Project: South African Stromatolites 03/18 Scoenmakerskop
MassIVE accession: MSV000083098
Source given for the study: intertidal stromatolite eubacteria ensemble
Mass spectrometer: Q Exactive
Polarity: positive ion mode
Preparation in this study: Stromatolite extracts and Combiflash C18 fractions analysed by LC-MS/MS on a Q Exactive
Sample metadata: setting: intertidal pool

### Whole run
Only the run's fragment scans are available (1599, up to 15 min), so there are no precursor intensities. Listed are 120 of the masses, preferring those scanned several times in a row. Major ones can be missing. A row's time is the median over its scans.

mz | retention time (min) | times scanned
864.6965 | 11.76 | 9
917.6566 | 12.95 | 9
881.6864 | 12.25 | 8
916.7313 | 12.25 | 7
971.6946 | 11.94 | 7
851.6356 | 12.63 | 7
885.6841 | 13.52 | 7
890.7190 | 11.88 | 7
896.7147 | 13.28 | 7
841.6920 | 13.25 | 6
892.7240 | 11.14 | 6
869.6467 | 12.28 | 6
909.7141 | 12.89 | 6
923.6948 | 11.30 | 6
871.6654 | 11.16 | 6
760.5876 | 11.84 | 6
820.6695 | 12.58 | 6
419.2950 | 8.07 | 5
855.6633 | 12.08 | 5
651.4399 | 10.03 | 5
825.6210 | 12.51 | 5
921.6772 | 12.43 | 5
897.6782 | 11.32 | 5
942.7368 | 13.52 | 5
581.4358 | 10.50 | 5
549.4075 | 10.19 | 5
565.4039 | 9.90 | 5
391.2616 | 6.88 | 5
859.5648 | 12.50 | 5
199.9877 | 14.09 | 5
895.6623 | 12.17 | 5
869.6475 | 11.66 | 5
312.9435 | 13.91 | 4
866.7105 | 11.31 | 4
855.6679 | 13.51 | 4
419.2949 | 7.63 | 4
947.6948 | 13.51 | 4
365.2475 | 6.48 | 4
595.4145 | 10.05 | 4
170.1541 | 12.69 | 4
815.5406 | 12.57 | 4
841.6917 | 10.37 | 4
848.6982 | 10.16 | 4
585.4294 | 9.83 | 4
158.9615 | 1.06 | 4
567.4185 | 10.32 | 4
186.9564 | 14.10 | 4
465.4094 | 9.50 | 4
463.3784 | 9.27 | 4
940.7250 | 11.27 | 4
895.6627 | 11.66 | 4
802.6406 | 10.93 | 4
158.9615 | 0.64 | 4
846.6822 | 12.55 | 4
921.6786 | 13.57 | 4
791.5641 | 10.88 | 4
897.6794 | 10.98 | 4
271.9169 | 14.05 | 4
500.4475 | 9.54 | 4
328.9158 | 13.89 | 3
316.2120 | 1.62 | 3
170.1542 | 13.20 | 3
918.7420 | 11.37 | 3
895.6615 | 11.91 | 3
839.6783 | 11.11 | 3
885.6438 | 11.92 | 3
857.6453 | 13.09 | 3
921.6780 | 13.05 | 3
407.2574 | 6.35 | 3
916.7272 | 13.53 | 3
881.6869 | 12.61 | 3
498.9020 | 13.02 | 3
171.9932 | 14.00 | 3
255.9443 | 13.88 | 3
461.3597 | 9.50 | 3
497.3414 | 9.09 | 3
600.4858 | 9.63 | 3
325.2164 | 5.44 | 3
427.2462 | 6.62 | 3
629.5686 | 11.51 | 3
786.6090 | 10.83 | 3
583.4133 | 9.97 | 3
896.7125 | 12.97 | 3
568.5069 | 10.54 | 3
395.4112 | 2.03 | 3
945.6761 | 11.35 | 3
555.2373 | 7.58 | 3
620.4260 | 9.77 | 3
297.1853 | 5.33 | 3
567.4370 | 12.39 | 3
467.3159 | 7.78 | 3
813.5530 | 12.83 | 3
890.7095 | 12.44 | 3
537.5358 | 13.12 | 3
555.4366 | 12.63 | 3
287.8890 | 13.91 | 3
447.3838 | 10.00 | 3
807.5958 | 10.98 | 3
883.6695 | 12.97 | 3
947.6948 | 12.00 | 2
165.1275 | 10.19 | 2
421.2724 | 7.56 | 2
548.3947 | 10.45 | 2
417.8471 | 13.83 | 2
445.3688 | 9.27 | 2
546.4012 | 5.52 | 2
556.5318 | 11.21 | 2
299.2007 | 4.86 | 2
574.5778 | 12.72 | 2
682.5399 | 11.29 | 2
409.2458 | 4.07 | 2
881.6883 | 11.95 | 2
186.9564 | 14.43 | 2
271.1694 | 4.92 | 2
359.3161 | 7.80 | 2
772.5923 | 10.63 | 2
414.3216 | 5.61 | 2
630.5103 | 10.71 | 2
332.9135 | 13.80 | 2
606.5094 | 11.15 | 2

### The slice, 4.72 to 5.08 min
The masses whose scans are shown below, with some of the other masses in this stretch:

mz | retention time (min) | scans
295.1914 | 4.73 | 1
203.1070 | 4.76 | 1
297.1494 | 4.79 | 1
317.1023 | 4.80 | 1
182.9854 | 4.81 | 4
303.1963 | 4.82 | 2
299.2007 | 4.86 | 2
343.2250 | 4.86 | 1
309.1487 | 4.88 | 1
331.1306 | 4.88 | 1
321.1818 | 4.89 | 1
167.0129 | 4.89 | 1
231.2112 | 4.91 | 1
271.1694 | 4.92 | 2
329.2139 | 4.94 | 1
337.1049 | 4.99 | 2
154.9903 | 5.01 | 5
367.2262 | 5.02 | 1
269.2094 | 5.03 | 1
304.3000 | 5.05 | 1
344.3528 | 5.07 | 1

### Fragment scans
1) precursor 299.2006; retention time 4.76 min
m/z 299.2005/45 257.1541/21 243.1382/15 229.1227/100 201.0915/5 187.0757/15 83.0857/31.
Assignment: Assigned ions: 229.1227 C15H17O2+, 83.0857 C6H11+. Ion formula C20H27O2+; adduct and structure open.

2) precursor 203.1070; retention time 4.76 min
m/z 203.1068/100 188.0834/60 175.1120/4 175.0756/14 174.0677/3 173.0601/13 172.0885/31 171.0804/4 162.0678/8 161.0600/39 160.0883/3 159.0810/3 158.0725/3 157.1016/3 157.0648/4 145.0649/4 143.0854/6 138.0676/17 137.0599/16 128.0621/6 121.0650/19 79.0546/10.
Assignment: Assigned product ions: 161.0600 C10H9O2+, 121.0650 C8H9O+. Ion formula C13H15O2+; adduct and structure open.

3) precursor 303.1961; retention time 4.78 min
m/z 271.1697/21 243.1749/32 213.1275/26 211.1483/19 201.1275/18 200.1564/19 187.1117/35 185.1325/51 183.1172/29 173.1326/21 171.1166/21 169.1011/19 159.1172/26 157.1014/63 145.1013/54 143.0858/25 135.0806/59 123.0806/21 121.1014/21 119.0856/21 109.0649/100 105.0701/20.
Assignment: Assigned ions: 157.1014 C12H13+, 109.0649 C7H9O+. Ion formula C19H27O3+; adduct and structure open.

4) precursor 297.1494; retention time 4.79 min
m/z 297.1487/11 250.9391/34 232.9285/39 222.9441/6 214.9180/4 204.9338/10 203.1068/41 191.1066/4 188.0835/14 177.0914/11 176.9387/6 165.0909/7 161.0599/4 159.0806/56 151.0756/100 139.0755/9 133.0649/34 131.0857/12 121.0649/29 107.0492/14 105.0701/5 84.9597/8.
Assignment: Peaks explained: 159.0806 C11H11O+, 151.0756 C9H11O2+. Tentative composition C19H21O3+.

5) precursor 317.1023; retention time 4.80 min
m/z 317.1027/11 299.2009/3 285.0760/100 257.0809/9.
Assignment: Precursor loses CH4O to 285.0760. Peaks explained: 285.0760 C16H13O5+, 257.0809 C15H13O4+. Tentative composition C17H17O6+.

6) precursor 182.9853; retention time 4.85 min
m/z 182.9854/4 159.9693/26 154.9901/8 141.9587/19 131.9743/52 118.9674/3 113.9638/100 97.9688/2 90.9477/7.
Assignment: Reads as inorganic or metal-containing ion.

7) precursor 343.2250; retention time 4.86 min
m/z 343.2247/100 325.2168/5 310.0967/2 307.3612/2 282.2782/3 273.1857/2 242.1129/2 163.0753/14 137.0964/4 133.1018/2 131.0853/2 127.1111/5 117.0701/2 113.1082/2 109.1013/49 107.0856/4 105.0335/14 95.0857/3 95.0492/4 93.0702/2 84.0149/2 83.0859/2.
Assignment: Tentative composition C20H32NaO3+. Another ion of the same compound would help confirm this.

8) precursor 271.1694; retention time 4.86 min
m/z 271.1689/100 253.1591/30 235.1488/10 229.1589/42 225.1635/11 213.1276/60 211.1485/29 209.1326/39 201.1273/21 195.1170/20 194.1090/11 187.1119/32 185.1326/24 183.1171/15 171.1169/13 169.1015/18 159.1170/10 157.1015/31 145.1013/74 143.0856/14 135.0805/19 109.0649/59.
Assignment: Peaks explained: 213.1276 C15H17O+, 145.1013 C11H13+. Ion formula C18H23O2+; adduct and structure open.

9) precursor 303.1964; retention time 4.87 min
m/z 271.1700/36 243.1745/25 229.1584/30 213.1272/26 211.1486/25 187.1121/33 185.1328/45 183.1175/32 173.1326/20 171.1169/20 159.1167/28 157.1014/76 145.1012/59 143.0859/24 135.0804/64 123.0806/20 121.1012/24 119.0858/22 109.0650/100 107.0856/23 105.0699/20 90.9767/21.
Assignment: Assigned ions: 157.1014 C12H13+, 109.0650 C7H9O+. Ion formula C19H27O3+; adduct and structure open.

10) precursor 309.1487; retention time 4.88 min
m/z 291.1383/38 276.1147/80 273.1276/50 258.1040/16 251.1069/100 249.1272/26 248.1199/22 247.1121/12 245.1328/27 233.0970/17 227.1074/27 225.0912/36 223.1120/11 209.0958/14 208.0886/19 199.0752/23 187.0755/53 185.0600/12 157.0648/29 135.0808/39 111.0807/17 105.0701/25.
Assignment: Assigned ions: 273.1276 C20H17O+, 251.1069 C17H15O2+, 187.0755 C12H11O2+. Ion formula C20H21O3+; adduct and structure open.

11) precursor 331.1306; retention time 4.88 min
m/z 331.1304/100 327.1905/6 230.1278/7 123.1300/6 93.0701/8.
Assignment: Ion formula C20H20NaO3+; adduct and structure open. Another ion of the same compound would help confirm this.

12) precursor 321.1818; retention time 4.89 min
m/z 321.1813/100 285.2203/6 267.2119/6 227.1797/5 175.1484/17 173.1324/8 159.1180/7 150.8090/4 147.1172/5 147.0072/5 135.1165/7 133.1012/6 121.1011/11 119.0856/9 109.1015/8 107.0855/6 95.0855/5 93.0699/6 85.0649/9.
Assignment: Tentative composition C20H26NaO2+. Another ion of the same compound would help confirm this.

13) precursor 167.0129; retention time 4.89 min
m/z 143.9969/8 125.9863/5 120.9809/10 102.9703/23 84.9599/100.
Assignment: Reads as inorganic or metal-containing ion.

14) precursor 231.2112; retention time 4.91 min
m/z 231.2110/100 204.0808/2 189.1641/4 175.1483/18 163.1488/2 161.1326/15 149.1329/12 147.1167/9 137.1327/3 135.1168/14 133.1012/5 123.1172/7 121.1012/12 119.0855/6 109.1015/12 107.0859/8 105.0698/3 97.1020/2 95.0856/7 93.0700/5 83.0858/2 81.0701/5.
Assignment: Fragment formulas: 175.1483 C13H19+, 161.1326 C12H17+, 135.1168 C10H15+. Ion formula C17H27+; adduct and structure open.

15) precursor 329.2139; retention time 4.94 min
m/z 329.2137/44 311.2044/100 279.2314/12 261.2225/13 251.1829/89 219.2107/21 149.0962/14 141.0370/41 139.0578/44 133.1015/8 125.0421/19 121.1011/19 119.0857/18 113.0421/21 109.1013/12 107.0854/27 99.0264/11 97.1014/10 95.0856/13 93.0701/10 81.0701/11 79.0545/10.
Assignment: Precursor loses H2O to 311.2044. Fragments with one fitting formula: 119.0857 C9H11+, 109.1013 C8H13+, 107.0854 C8H11+, 95.0856 C7H11+, 81.0701 C6H9+. Candidate ion formulas, none certain: C18H33O3S+ 0.42. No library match.

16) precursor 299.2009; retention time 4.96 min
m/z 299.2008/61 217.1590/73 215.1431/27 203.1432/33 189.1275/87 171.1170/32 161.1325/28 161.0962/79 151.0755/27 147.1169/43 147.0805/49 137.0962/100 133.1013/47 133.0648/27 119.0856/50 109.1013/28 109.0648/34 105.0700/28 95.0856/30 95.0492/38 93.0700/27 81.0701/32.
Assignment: Assigned product ions: 217.1590 C15H21O+, 189.1275 C13H17O+, 161.0962 C11H13O+, 147.0805 C10H11O+, 137.0962 C9H13O+, 119.0856 C9H11+. Ion formula C20H27O2+; adduct and structure open.

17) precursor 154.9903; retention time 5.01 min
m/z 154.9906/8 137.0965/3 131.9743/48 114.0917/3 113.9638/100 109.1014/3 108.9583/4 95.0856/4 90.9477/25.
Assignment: Probably not a sample metabolite as such: iron adduct ion, FeC4H7N2O+.

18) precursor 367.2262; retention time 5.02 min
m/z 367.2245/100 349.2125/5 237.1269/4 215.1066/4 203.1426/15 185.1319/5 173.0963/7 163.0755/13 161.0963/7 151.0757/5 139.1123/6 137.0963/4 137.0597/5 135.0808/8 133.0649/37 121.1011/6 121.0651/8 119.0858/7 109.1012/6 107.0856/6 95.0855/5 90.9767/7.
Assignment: Candidate ion formulas, none certain: C24H31O3+ 0.70; C17H36O6P+ 0.21. Assuming C24H31O3+: assigned product ions: 203.1426 C14H19O+, 163.0755 C10H11O2+, 161.0963 C11H13O+, 135.0808 C9H11O+, 133.0649 C9H9O+, 121.0651 C8H9O+. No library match.

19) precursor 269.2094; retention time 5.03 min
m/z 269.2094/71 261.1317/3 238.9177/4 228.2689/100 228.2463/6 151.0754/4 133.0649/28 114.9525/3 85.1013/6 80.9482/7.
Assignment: Ion formula C14H30NaO3+; adduct and structure open. Another ion of the same compound would help confirm this. Some main peaks are unassigned, so the spectrum may be mixed.

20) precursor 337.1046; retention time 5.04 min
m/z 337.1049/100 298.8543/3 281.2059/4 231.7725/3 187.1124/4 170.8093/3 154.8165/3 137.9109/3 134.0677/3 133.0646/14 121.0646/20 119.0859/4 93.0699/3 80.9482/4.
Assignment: Fragment formulas: 133.0646 C9H9O+, 121.0646 C8H9O+. Tentative composition C18H18NaO5+.
Ranked candidates for C18H18O5 [M+Na]+:
  0.13 p-Hydroxyphenethyl trans-ferulate, COc1cc(C=CC(=O)OCCc2ccc(O)cc2)ccc1O
  0.05 Ophiopogonanone B, COc1ccc(CC2COc3cc(O)c(C)c(O)c3C2=O)cc1
  0.82 none of these

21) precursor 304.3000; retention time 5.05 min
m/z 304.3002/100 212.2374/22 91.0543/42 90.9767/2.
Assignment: Fragment formulas: 212.2374 C14H30N+, 91.0543 C7H7+. [M]+ of C21H38N; probably Benzododecinium, CCCCCCCCCCCC[N+](C)(C)Cc1ccccc1 or a near isomer.

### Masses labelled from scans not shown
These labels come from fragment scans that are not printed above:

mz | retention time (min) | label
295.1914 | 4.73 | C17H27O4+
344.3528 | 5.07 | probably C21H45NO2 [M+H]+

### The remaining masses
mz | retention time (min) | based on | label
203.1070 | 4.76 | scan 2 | C13H15O2+
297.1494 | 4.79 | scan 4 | tentatively C19H21O3+
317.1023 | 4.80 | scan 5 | tentatively C17H17O6+
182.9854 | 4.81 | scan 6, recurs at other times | probably an inorganic or metal-containing ion (perhaps background, or a peak's tail)
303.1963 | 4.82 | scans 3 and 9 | C19H27O3+
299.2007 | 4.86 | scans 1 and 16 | C20H27O2+
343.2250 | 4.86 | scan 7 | tentatively C20H32NaO3+
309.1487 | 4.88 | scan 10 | C20H21O3+
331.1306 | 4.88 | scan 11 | probably C20H20NaO3+
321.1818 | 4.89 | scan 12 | tentatively C20H26NaO2+
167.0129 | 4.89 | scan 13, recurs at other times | probably an inorganic or metal-containing ion (perhaps background, or a peak's tail)
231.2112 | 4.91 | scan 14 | C17H27+
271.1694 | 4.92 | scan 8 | C18H23O2+
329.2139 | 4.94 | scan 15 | unassigned
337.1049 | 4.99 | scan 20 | tentatively C18H18NaO5+
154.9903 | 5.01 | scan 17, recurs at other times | probably an iron adduct ion (perhaps background, or a peak's tail)
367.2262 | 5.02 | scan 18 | unassigned
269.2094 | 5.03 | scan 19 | probably C14H30NaO3+ (the spectrum may be mixed)
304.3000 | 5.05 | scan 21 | likely Benzododecinium or an isomer, C21H38N [M]+, usually a lab contaminant